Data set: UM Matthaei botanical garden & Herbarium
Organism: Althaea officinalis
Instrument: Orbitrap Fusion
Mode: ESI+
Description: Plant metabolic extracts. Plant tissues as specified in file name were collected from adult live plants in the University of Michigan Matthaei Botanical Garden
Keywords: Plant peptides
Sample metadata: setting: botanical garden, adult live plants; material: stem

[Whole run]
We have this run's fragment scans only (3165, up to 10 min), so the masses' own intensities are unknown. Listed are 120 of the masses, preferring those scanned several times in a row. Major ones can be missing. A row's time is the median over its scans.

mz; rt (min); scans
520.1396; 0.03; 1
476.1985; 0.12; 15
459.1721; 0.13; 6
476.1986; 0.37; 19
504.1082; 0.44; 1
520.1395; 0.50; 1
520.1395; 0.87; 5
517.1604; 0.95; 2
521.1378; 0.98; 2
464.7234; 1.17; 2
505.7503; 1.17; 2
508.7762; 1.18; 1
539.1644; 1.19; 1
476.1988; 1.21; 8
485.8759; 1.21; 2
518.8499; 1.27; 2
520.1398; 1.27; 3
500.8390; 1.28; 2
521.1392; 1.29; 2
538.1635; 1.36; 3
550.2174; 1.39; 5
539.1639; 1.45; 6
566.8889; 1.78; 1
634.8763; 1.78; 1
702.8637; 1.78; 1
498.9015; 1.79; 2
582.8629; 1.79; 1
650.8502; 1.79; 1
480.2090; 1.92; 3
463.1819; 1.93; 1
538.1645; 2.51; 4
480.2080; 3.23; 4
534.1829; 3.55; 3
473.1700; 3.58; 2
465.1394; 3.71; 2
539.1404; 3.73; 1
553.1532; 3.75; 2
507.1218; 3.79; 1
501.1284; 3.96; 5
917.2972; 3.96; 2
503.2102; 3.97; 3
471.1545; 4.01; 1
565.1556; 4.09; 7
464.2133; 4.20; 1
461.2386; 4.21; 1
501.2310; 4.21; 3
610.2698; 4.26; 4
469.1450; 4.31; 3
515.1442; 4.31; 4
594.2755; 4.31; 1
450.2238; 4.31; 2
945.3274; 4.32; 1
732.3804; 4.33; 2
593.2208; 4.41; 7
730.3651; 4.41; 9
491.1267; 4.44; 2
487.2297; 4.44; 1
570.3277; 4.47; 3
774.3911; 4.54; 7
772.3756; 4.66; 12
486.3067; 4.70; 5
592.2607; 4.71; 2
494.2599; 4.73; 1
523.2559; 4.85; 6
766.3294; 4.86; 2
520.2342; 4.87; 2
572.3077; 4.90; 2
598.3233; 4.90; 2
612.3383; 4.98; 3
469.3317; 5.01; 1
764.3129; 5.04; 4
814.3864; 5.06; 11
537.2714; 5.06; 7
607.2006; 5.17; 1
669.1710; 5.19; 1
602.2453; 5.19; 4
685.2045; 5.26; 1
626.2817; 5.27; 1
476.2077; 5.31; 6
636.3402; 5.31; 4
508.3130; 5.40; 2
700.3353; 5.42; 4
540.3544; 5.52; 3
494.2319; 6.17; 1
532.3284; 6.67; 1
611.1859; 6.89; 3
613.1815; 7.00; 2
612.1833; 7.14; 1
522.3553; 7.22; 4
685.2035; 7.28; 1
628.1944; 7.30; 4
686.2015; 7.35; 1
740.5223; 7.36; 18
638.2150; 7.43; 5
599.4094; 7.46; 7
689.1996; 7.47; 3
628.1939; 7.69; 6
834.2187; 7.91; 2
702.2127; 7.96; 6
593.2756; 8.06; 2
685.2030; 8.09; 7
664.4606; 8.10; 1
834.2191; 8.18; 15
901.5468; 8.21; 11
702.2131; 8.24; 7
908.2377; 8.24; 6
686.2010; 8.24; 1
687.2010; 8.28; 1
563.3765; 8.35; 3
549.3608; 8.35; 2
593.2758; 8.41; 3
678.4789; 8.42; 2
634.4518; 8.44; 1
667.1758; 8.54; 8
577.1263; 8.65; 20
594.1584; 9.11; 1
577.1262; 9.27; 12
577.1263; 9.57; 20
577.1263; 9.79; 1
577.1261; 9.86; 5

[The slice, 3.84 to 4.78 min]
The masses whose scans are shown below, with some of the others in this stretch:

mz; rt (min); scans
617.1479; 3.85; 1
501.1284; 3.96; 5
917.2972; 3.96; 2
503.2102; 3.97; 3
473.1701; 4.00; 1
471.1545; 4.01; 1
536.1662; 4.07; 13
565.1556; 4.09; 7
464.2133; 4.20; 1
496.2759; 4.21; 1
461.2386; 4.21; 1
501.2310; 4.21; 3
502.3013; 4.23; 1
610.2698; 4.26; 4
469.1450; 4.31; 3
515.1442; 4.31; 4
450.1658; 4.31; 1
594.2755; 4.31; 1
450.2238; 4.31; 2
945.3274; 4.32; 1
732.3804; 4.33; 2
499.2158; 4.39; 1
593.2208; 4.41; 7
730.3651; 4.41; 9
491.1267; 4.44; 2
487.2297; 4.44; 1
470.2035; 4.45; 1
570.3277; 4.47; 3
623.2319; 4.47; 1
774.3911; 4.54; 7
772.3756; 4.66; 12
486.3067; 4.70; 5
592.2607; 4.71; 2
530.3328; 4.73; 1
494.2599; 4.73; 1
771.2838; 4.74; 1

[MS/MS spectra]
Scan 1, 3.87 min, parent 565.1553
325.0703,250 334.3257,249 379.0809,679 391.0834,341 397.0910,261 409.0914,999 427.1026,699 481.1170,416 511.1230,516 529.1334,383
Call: Ion formula C26H29O14+; adduct and structure open. Confidence 1.00. Class: Flavonoids.
Annotated peaks:
- m/z 325.0703 C18H13O6+
- m/z 397.0910 C21H17O8+
- m/z 427.1026 C22H19O9+
- m/z 511.1230 C26H23O11+ (loss of 3 H2O)
- m/z 529.1334 C26H25O12+ (loss of 2 H2O)

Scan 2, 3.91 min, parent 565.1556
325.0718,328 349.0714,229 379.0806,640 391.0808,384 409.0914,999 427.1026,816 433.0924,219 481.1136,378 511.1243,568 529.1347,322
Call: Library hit: Isoschaftoside; C26H28O14; [M+H]+; O=c1cc(-c2ccc(O)cc2)oc2c(C3OC(CO)C(O)C(O)C3O)c(O)c(C3OCC(O)C(O)C3O)c(O)c12. Alternative with the same formula: Schaftoside (O=c1cc(-c2ccc(O)cc2)oc2c(C3OCC(O)C(O)C3O)c(O)c(C3OC(CO)C(O)C(O)C3O)c(O)c12). Belongs to Phenylpropanoids and polyketides / Flavonoids.
Annotated peaks:
- m/z 325.0718 C18H13O6+
- m/z 427.1026 C22H19O9+
- m/z 433.0924 C24H17O8+
- m/z 481.1136 C25H21O10+
- m/z 511.1243 C26H23O11+ (loss of 3 H2O)
- m/z 529.1347 C26H25O12+ (loss of 2 H2O)

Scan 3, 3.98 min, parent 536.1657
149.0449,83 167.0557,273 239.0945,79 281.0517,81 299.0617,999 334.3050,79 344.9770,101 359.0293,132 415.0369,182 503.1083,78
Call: Likely siloxane background ion. Confidence 0.95.

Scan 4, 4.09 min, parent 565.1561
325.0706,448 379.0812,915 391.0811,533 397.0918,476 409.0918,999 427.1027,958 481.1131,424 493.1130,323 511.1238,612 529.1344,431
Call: [M+H]+ of Isoschaftoside (C26H28O14); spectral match. O=c1cc(-c2ccc(O)cc2)oc2c(C3OC(CO)C(O)C(O)C3O)c(O)c(C3OCC(O)C(O)C3O)c(O)c12 Ambiguous: Schaftoside (O=c1cc(-c2ccc(O)cc2)oc2c(C3OCC(O)C(O)C3O)c(O)c(C3OC(CO)C(O)C(O)C3O)c(O)c12) fits too.
Annotated peaks:
- m/z 325.0706 C18H13O6+
- m/z 397.0918 C21H17O8+
- m/z 427.1027 C22H19O9+
- m/z 481.1131 C25H21O10+
- m/z 493.1130 C26H21O10+
- m/z 511.1238 C26H23O11+ (loss of 3 H2O)
- m/z 529.1344 C26H25O12+ (loss of 2 H2O)

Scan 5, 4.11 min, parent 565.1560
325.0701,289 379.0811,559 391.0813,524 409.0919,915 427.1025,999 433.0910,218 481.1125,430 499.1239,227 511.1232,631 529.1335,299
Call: Isoschaftoside, C26H28O14, [M+H]+, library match (level 2). SMILES O=c1cc(-c2ccc(O)cc2)oc2c(C3OC(CO)C(O)C(O)C3O)c(O)c(C3OCC(O)C(O)C3O)c(O)c12 Ambiguous: Schaftoside (O=c1cc(-c2ccc(O)cc2)oc2c(C3OCC(O)C(O)C3O)c(O)c(C3OC(CO)C(O)C(O)C3O)c(O)c12) fits too.
Annotated peaks:
- m/z 325.0701 C18H13O6+
- m/z 427.1025 C22H19O9+
- m/z 433.0910 C24H17O8+
- m/z 481.1125 C25H21O10+
- m/z 499.1239 C25H23O11+
- m/z 511.1232 C26H23O11+ (loss of 3 H2O)
- m/z 529.1335 C26H25O12+ (loss of 2 H2O)

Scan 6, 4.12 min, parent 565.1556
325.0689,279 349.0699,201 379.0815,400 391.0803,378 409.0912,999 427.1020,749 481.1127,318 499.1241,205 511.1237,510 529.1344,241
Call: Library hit: Isoschaftoside; C26H28O14; [M+H]+; O=c1cc(-c2ccc(O)cc2)oc2c(C3OC(CO)C(O)C(O)C3O)c(O)c(C3OCC(O)C(O)C3O)c(O)c12. Ambiguous: Schaftoside (O=c1cc(-c2ccc(O)cc2)oc2c(C3OCC(O)C(O)C3O)c(O)c(C3OC(CO)C(O)C(O)C3O)c(O)c12) fits too. Class: Phenylpropanoids and polyketides / Flavonoids.
Annotated peaks:
- m/z 427.1020 C22H19O9+
- m/z 481.1127 C25H21O10+
- m/z 499.1241 C25H23O11+
- m/z 511.1237 C26H23O11+ (loss of 3 H2O)
- m/z 529.1344 C26H25O12+ (loss of 2 H2O)

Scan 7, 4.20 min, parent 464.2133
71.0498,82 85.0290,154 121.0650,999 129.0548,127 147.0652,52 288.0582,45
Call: Ion C20H34NO11+, likely [M+NH4]+ of C20H30O11; structure open. Confidence 1.00.
Annotated peaks:
- m/z 71.0498 C4H7O+
- m/z 85.0290 C4H5O2+
- m/z 121.0650 C8H9O+
- m/z 129.0548 C6H9O3+
- m/z 147.0652 C6H11O4+
Structure candidates for C20H30O11 [M+NH4]+, most likely first:
- COc1ccccc1COC1OC(COC2OC(C)C(O)C(O)C2O)C(O)C(O)C1O (in silico): 7%
- CC1OC(OCC2OC(Oc3ccc(CCO)cc3)C(O)C(O)C2O)C(O)C(O)C1O: 6%
- something else: 87%

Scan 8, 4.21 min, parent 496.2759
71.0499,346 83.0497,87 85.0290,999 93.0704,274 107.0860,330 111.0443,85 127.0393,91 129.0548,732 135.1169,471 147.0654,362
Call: Ion C22H42NO11+, likely [M+NH4]+ of C22H38O11; structure open. Confidence 0.99.
Annotated peaks:
- m/z 71.0499 C4H7O+
- m/z 83.0497 C5H7O+
- m/z 85.0290 C4H5O2+
- m/z 93.0704 C7H9+
- m/z 107.0860 C8H11+
- m/z 111.0443 C6H7O2+
- m/z 127.0393 C6H7O3+
- m/z 129.0548 C6H9O3+
- m/z 135.1169 C10H15+
- m/z 147.0654 C6H11O4+

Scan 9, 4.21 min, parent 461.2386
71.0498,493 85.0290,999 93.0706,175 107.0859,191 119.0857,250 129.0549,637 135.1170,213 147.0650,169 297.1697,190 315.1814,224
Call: Appears at about the same time as scan 8, and together they fit one molecule, C22H38O11, as [M+NH4]+ there and [M+H-H2O]+ here. So this ion is probably C22H37O10+.
Annotated peaks:
- m/z 71.0498 C4H7O+
- m/z 85.0290 C4H5O2+
- m/z 93.0706 C7H9+
- m/z 107.0859 C8H11+
- m/z 119.0857 C9H11+
- m/z 129.0549 C6H9O3+
- m/z 135.1170 C10H15+
- m/z 147.0650 C6H11O4+
- m/z 297.1697 C16H25O5+
- m/z 315.1814 C16H27O6+
Structure candidates for C22H36O10 [M+H]+, most likely first:
- CC1OC(OCC2OC(OCC3=CCC4CC3C4(C)C)C(O)C(O)C2O)C(O)C(O)C1O (in silico): 18%
- C=C1C(OC2OC(COC3OC(C)C(O)C(O)C3O)C(O)C(O)C2O)CC2CC1C2(C)C: 14%
- something else: 68%

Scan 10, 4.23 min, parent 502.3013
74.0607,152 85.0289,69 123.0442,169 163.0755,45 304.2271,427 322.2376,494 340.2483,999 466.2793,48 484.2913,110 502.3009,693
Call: Ion C25H44NO9+, likely [M+H]+ of C25H43NO9; structure open. Confidence 0.97. Class: Fatty Acyls.
Annotated peaks:
- m/z 74.0607 C3H8NO+
- m/z 85.0289 C4H5O2+
- m/z 123.0442 C7H7O2+
- m/z 163.0755 C10H11O2+
- m/z 304.2271 C19H30NO2+
- m/z 322.2376 C19H32NO3+
- m/z 340.2483 C19H34NO4+
- m/z 466.2793 C25H40NO7+ (loss of 2 H2O)
- m/z 484.2913 C25H42NO8+ (loss of H2O)
- m/z 502.3009 C25H44NO9+ (precursor)

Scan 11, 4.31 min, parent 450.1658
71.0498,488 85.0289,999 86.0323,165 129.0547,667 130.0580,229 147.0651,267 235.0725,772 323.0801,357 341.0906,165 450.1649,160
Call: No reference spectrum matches. No confident formula.

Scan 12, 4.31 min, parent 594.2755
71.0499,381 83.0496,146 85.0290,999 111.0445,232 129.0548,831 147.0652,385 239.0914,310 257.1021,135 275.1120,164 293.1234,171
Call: Ion C26H44NO14+, likely [M+NH4]+ of C26H40O14; structure open. Confidence 0.99.
Annotated peaks:
- m/z 71.0499 C4H7O+
- m/z 83.0496 C5H7O+
- m/z 85.0290 C4H5O2+
- m/z 111.0445 C6H7O2+
- m/z 129.0548 C6H9O3+
- m/z 147.0652 C6H11O4+
- m/z 257.1021 C12H17O6+
- m/z 275.1120 C12H19O7+
- m/z 293.1234 C12H21O8+

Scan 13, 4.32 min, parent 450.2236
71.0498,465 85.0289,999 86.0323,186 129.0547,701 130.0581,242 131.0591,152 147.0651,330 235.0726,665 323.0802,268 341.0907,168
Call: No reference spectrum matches. No confident formula.

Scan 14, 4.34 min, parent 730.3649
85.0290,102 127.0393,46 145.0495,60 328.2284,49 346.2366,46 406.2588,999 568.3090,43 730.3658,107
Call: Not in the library, but it fragments like Steviolbioside (C=C1CC23CCC4C(C)(C(=O)O)CCCC4(C)C2CCC1(OC1OC(CO)C(O)C(O)C1OC1OC(CO)C(O)C(O)C1O)C3) offset by +87.0320 = +C3H5NO2. So [M+H]+ of C35H55NO15. The link is tentative.
Annotated peaks:
- m/z 85.0290 C4H5O2+
- m/z 127.0393 C6H7O3+
- m/z 145.0495 C6H9O4+
- m/z 406.2588 C23H36NO5+
- m/z 730.3658 C35H56NO15+ (precursor)

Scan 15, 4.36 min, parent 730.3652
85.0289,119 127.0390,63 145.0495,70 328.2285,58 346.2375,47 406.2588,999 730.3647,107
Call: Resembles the [M+H]+ spectrum of Steviolbioside (C=C1CC23CCC4C(C)(C(=O)O)CCCC4(C)C2CCC1(OC1OC(CO)C(O)C(O)C1OC1OC(CO)C(O)C(O)C1O)C3, m/z 643.3324); the precursor differs by +C3H5NO2. That gives C35H55NO15 ([M+H]+). The formula is firmer than the structure.
Annotated peaks:
- m/z 85.0289 C4H5O2+
- m/z 127.0390 C6H7O3+
- m/z 145.0495 C6H9O4+
- m/z 406.2588 C23H36NO5+
- m/z 730.3647 C35H56NO15+ (precursor)

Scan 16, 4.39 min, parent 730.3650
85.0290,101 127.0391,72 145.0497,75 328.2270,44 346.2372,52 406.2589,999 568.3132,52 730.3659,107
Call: Level 3: related to the [M+H]+ ion of Steviolbioside, C=C1CC23CCC4C(C)(C(=O)O)CCCC4(C)C2CCC1(OC1OC(CO)C(O)C(O)C1OC1OC(CO)C(O)C(O)C1O)C3, with +C3H5NO2 (+87.0320 Da). Ion C35H56NO15+, neutral C35H55NO15. Treat the relationship as a lead only.
Annotated peaks:
- m/z 85.0290 C4H5O2+
- m/z 127.0391 C6H7O3+
- m/z 145.0497 C6H9O4+
- m/z 406.2589 C23H36NO5+
- m/z 568.3132 C29H46NO10+
- m/z 730.3659 C35H56NO15+ (precursor)

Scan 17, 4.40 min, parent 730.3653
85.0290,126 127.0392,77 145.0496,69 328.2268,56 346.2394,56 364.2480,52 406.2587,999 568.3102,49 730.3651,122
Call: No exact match. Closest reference: Steviolbioside, C=C1CC23CCC4C(C)(C(=O)O)CCCC4(C)C2CCC1(OC1OC(CO)C(O)C(O)C1OC1OC(CO)C(O)C(O)C1O)C3 ([M+H]+ 643.3324), shifted by +87.0320 (+C3H5NO2). That gives C35H55NO15 ([M+H]+). The formula is firmer than the structure.
Annotated peaks:
- m/z 85.0290 C4H5O2+
- m/z 127.0392 C6H7O3+
- m/z 145.0496 C6H9O4+
- m/z 406.2587 C23H36NO5+
- m/z 568.3102 C29H46NO10+
- m/z 730.3651 C35H56NO15+ (precursor)

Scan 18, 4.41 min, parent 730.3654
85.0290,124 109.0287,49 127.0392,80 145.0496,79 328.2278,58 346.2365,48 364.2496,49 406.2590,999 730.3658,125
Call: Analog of Steviolbioside (C=C1CC23CCC4C(C)(C(=O)O)CCCC4(C)C2CCC1(OC1OC(CO)C(O)C(O)C1OC1OC(CO)C(O)C(O)C1O)C3); mass difference +87.0320, +C3H5NO2. Likely C35H55NO15, observed as [M+H]+. The formula is firmer than the structure.
Annotated peaks:
- m/z 85.0290 C4H5O2+
- m/z 109.0287 C6H5O2+
- m/z 127.0392 C6H7O3+
- m/z 145.0496 C6H9O4+
- m/z 406.2590 C23H36NO5+
- m/z 730.3658 C35H56NO15+ (precursor)

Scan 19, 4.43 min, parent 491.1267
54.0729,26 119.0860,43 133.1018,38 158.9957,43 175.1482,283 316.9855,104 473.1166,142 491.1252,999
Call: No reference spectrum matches. Tentative formulas, best first: C26H23N2O6S+ 0.37; C29H20ClN4O2+ 0.08. Mass differences fit H2O to 473.1166.

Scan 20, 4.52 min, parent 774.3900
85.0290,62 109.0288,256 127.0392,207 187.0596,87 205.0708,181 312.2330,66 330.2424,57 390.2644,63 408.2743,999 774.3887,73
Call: Ion formula C37H60NO16+; adduct and structure open. Confidence 0.98.
Annotated peaks:
- m/z 85.0290 C4H5O2+
- m/z 109.0288 C6H5O2+
- m/z 127.0392 C6H7O3+
- m/z 187.0596 C8H11O5+
- m/z 205.0708 C8H13O6+
- m/z 312.2330 C21H30NO+
- m/z 330.2424 C21H32NO2+
- m/z 390.2644 C23H36NO4+
- m/z 408.2743 C23H38NO5+
- m/z 774.3887 C37H60NO16+ (precursor)

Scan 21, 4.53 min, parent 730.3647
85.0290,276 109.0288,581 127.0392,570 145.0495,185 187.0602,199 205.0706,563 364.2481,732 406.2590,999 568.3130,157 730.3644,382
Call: Ion C35H56NO15+, likely [M+H]+ of C35H55NO15; structure open. Confidence 0.71.
Annotated peaks:
- m/z 85.0290 C4H5O2+
- m/z 109.0288 C6H5O2+
- m/z 127.0392 C6H7O3+
- m/z 145.0495 C6H9O4+
- m/z 187.0602 C8H11O5+
- m/z 205.0706 C8H13O6+
- m/z 364.2481 C21H34NO4+
- m/z 406.2590 C23H36NO5+
- m/z 568.3130 C29H46NO10+
- m/z 730.3644 C35H56NO15+ (precursor)

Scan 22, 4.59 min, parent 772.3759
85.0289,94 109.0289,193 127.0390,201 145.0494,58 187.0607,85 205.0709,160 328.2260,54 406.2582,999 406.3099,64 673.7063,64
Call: Ion C37H58NO16+, likely [M+H]+ of C37H57NO16; structure open. Confidence 0.91.
Annotated peaks:
- m/z 85.0289 C4H5O2+
- m/z 109.0289 C6H5O2+
- m/z 127.0390 C6H7O3+
- m/z 145.0494 C6H9O4+
- m/z 187.0607 C8H11O5+
- m/z 205.0709 C8H13O6+
- m/z 328.2260 C21H30NO2+
- m/z 406.2582 C23H36NO5+
- m/z 406.3099 C28H40NO+

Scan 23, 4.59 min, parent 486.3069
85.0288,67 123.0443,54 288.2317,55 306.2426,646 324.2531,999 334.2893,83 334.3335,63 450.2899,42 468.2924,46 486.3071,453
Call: Ion C25H44NO8+, likely [M+H]+ of C25H43NO8; structure open. Confidence 0.98.
Annotated peaks:
- m/z 85.0288 C4H5O2+
- m/z 123.0443 C7H7O2+
- m/z 288.2317 C19H30NO+
- m/z 306.2426 C19H32NO2+
- m/z 324.2531 C19H34NO3+
- m/z 486.3071 C25H44NO8+ (precursor)

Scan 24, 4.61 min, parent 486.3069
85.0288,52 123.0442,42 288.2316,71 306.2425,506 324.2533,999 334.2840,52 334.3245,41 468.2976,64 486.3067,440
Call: Ion C25H44NO8+, likely [M+H]+ of C25H43NO8; structure open. Confidence 0.97.
Annotated peaks:
- m/z 85.0288 C4H5O2+
- m/z 123.0442 C7H7O2+
- m/z 288.2316 C19H30NO+
- m/z 306.2425 C19H32NO2+
- m/z 324.2533 C19H34NO3+
- m/z 468.2976 C25H42NO7+ (loss of H2O)
- m/z 486.3067 C25H44NO8+ (precursor)

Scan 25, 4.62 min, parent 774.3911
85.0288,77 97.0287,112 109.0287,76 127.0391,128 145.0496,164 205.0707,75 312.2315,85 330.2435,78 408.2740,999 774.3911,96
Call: Ion C37H60NO16+, likely [M+H]+ of C37H59NO16; structure open. Confidence 0.83.
Annotated peaks:
- m/z 85.0288 C4H5O2+
- m/z 97.0287 C5H5O2+
- m/z 109.0287 C6H5O2+
- m/z 127.0391 C6H7O3+
- m/z 145.0496 C6H9O4+
- m/z 205.0707 C8H13O6+
- m/z 312.2315 C21H30NO+
- m/z 330.2435 C21H32NO2+
- m/z 408.2740 C23H38NO5+
- m/z 774.3911 C37H60NO16+ (precursor)

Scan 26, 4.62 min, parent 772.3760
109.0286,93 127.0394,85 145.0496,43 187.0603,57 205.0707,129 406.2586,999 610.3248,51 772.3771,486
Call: Ion C37H58NO16+, likely [M+H]+ of C37H57NO16; structure open. Confidence 0.91.
Annotated peaks:
- m/z 109.0286 C6H5O2+
- m/z 127.0394 C6H7O3+
- m/z 145.0496 C6H9O4+
- m/z 187.0603 C8H11O5+
- m/z 205.0707 C8H13O6+
- m/z 406.2586 C23H36NO5+
- m/z 610.3248 C31H48NO11+
- m/z 772.3771 C37H58NO16+ (precursor)

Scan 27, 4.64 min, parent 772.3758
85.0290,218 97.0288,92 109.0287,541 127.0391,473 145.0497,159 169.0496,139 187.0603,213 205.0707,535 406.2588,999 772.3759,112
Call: Ion C37H58NO16+, likely [M+H]+ of C37H57NO16; structure open. Confidence 0.91.
Annotated peaks:
- m/z 85.0290 C4H5O2+
- m/z 97.0288 C5H5O2+
- m/z 109.0287 C6H5O2+
- m/z 127.0391 C6H7O3+
- m/z 145.0497 C6H9O4+
- m/z 169.0496 C8H9O4+
- m/z 187.0603 C8H11O5+
- m/z 205.0707 C8H13O6+
- m/z 406.2588 C23H36NO5+
- m/z 772.3759 C37H58NO16+ (precursor)

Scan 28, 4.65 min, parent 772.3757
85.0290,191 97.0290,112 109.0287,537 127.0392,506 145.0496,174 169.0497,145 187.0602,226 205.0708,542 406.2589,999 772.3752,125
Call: Ion C37H58NO16+, likely [M+H]+ of C37H57NO16; structure open. Confidence 0.91.
Annotated peaks:
- m/z 85.0290 C4H5O2+
- m/z 97.0290 C5H5O2+
- m/z 109.0287 C6H5O2+
- m/z 127.0392 C6H7O3+
- m/z 145.0496 C6H9O4+
- m/z 169.0497 C8H9O4+
- m/z 187.0602 C8H11O5+
- m/z 205.0708 C8H13O6+
- m/z 406.2589 C23H36NO5+
- m/z 772.3752 C37H58NO16+ (precursor)

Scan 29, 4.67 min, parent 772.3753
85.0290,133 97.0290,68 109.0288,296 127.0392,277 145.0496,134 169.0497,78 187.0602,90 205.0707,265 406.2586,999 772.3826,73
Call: Ion C37H58NO16+, likely [M+H]+ of C37H57NO16; structure open. Confidence 0.92.
Annotated peaks:
- m/z 85.0290 C4H5O2+
- m/z 97.0290 C5H5O2+
- m/z 109.0288 C6H5O2+
- m/z 127.0392 C6H7O3+
- m/z 145.0496 C6H9O4+
- m/z 169.0497 C8H9O4+
- m/z 187.0602 C8H11O5+
- m/z 205.0707 C8H13O6+
- m/z 406.2586 C23H36NO5+
- m/z 772.3826 C37H58NO16+ (precursor)

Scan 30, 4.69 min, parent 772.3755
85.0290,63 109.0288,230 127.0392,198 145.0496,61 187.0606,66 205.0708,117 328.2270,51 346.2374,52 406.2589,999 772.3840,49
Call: Ion formula C37H58NO16+; adduct and structure open. Confidence 0.96.
Annotated peaks:
- m/z 85.0290 C4H5O2+
- m/z 109.0288 C6H5O2+
- m/z 127.0392 C6H7O3+
- m/z 145.0496 C6H9O4+
- m/z 187.0606 C8H11O5+
- m/z 205.0708 C8H13O6+
- m/z 328.2270 C21H30NO2+
- m/z 346.2374 C21H32NO3+
- m/z 406.2589 C23H36NO5+
- m/z 772.3840 C37H58NO16+ (precursor)

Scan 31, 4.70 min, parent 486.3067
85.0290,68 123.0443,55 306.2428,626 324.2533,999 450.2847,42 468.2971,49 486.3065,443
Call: Ion C25H44NO8+, likely [M+H]+ of C25H43NO8; structure open. Confidence 0.99.
Annotated peaks:
- m/z 85.0290 C4H5O2+
- m/z 123.0443 C7H7O2+
- m/z 306.2428 C19H32NO2+
- m/z 324.2533 C19H34NO3+
- m/z 450.2847 C25H40NO6+ (loss of 2 H2O)
- m/z 468.2971 C25H42NO7+ (loss of H2O)
- m/z 486.3065 C25H44NO8+ (precursor)

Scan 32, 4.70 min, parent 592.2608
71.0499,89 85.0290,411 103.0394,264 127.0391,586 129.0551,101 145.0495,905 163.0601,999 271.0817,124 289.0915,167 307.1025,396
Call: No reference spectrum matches. Tentative formulas, best first: C26H42NO14+ 0.83. Top candidate: [M+NH4]+ of C26H38O14. If C26H42NO14+: assigned product ions: 307.1025 C12H19O9+, 289.0915 C12H17O8+, 271.0817 C12H15O7+, 163.0601 C6H11O5+, 145.0495 C6H9O4+, 129.0551 C6H9O3+, 127.0391 C6H7O3+, 103.0394 C4H7O3+, 85.0290 C4H5O2+, 71.0499 C4H7O+.

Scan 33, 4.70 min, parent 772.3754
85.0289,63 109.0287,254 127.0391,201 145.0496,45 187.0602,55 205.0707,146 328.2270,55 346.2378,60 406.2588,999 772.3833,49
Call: Ion formula C37H58NO16+; adduct and structure open. Confidence 0.96.
Annotated peaks:
- m/z 85.0289 C4H5O2+
- m/z 109.0287 C6H5O2+
- m/z 127.0391 C6H7O3+
- m/z 145.0496 C6H9O4+
- m/z 187.0602 C8H11O5+
- m/z 205.0707 C8H13O6+
- m/z 328.2270 C21H30NO2+
- m/z 346.2378 C21H32NO3+
- m/z 406.2588 C23H36NO5+
- m/z 772.3833 C37H58NO16+ (precursor)

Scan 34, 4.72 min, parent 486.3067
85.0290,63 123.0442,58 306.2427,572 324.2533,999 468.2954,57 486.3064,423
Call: Ion C25H44NO8+, likely [M+H]+ of C25H43NO8; structure open. Confidence 0.99.
Annotated peaks:
- m/z 85.0290 C4H5O2+
- m/z 123.0442 C7H7O2+
- m/z 306.2427 C19H32NO2+
- m/z 324.2533 C19H34NO3+
- m/z 468.2954 C25H42NO7+ (loss of H2O)
- m/z 486.3064 C25H44NO8+ (precursor)

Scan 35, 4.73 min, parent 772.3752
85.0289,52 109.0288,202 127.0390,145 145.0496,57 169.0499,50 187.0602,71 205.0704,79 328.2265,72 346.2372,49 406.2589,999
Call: Ion formula C37H58NO16+; adduct and structure open. Confidence 0.96.
Annotated peaks:
- m/z 85.0289 C4H5O2+
- m/z 109.0288 C6H5O2+
- m/z 127.0390 C6H7O3+
- m/z 145.0496 C6H9O4+
- m/z 169.0499 C8H9O4+
- m/z 187.0602 C8H11O5+
- m/z 205.0704 C8H13O6+
- m/z 328.2265 C21H30NO2+
- m/z 346.2372 C21H32NO3+
- m/z 406.2589 C23H36NO5+

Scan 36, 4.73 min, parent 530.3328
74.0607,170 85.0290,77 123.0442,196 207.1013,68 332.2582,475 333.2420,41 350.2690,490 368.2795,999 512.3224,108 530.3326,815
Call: Ion C27H48NO9+, likely [M+H]+ of C27H47NO9; structure open. Confidence 0.98. Class: Fatty Acyls.
Annotated peaks:
- m/z 74.0607 C3H8NO+
- m/z 85.0290 C4H5O2+
- m/z 123.0442 C7H7O2+
- m/z 207.1013 C12H15O3+
- m/z 332.2582 C21H34NO2+
- m/z 333.2420 C21H33O3+
- m/z 350.2690 C21H36NO3+
- m/z 368.2795 C21H38NO4+
- m/z 512.3224 C27H46NO8+ (loss of H2O)
- m/z 530.3326 C27H48NO9+ (precursor)

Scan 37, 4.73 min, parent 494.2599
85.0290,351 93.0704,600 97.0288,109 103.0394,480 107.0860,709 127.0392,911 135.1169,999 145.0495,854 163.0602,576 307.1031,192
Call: Ion C22H40NO11+, likely [M+NH4]+ of C22H36O11; structure open. Confidence 0.99.
Annotated peaks:
- m/z 85.0290 C4H5O2+
- m/z 93.0704 C7H9+
- m/z 97.0288 C5H5O2+
- m/z 103.0394 C4H7O3+
- m/z 107.0860 C8H11+
- m/z 127.0392 C6H7O3+
- m/z 135.1169 C10H15+
- m/z 145.0495 C6H9O4+
- m/z 163.0602 C6H11O5+
- m/z 307.1031 C12H19O9+

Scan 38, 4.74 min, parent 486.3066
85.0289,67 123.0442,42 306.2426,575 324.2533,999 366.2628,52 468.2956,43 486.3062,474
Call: Ion C25H44NO8+, likely [M+H]+ of C25H43NO8; structure open. Confidence 0.99.
Annotated peaks:
- m/z 85.0289 C4H5O2+
- m/z 123.0442 C7H7O2+
- m/z 306.2426 C19H32NO2+
- m/z 324.2533 C19H34NO3+
- m/z 366.2628 C21H36NO4+
- m/z 468.2956 C25H42NO7+ (loss of H2O)
- m/z 486.3062 C25H44NO8+ (precursor)

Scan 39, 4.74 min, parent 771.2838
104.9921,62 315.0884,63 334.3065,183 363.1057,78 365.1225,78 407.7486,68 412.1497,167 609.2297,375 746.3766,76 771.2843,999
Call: Ion C37H48NaO16+, likely [M+Na]+ of C37H48O16; structure open. A better scan would help confirm this. Confidence 0.89.
Annotated peaks:
- m/z 363.1057 C16H20NaO8+
- m/z 412.1497 C21H25NaO7+•
- m/z 609.2297 C31H38NaO11+
- m/z 771.2843 C37H48NaO16+ (precursor)
Structure candidates for C37H48O16 [M+Na]+, most likely first:
- COc1cc(C(OC2OC(CO)C(O)C(O)C2O)C(CO)Oc2c(OC)cc(C3Oc4c(OC)cc(CCCO)cc4C3CO)cc2OC)ccc1O (in silico): 9%
- COc1cc(C(O)C(COC2OC(CO)C(O)C(O)C2O)Oc2c(OC)cc(C3Oc4c(OC)cc(CCCO)cc4C3CO)cc2OC)ccc1O (in silico): 3%
- something else: 88%

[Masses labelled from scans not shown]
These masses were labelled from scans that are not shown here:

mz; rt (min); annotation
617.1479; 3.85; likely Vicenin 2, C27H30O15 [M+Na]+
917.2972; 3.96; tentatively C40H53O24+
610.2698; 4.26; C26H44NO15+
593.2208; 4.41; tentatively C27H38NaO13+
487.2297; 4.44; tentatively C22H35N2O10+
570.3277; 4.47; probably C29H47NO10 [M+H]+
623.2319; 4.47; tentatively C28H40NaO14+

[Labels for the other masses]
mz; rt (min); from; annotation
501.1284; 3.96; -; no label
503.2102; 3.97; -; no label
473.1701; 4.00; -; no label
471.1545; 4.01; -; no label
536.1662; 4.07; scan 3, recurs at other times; probably a siloxane background ion (perhaps background, or a peak's tail)
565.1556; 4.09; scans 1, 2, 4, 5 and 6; putatively Isoschaftoside or an isomer, C26H28O14 [M+H]+
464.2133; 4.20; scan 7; probably C20H30O11 [M+NH4]+
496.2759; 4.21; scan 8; probably C22H38O11 [M+NH4]+
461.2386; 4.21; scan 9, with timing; probably [M+H-H2O]+ of the molecule that gives 496.2759 (C22H38O11)
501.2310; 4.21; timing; probably [M+Na]+ of the molecule that gives 496.2759 (C22H38O11)
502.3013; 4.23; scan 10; probably C25H43NO9 [M+H]+
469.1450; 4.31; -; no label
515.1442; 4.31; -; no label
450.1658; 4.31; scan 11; no label
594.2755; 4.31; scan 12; probably C26H40O14 [M+NH4]+
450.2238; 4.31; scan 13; no label
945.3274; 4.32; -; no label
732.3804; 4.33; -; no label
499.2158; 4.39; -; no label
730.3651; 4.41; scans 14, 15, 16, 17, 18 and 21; probably C35H55NO15 [M+H]+
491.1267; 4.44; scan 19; no label
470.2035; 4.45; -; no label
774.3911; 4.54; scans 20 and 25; probably C37H59NO16 [M+H]+
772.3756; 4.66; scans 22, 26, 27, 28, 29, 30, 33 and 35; probably C37H57NO16 [M+H]+
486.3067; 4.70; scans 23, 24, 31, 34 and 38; probably C25H43NO8 [M+H]+
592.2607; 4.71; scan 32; no label
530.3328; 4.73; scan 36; probably C27H47NO9 [M+H]+
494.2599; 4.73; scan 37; probably C22H36O11 [M+NH4]+
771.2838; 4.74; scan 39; probably C37H48O16 [M+Na]+

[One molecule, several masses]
- At 4.21 min, 3 masses probably come from one molecule, C22H38O11: 496.2759 [M+NH4]+, 501.2310 [M+Na]+ and 461.2386 [M+H-H2O]+.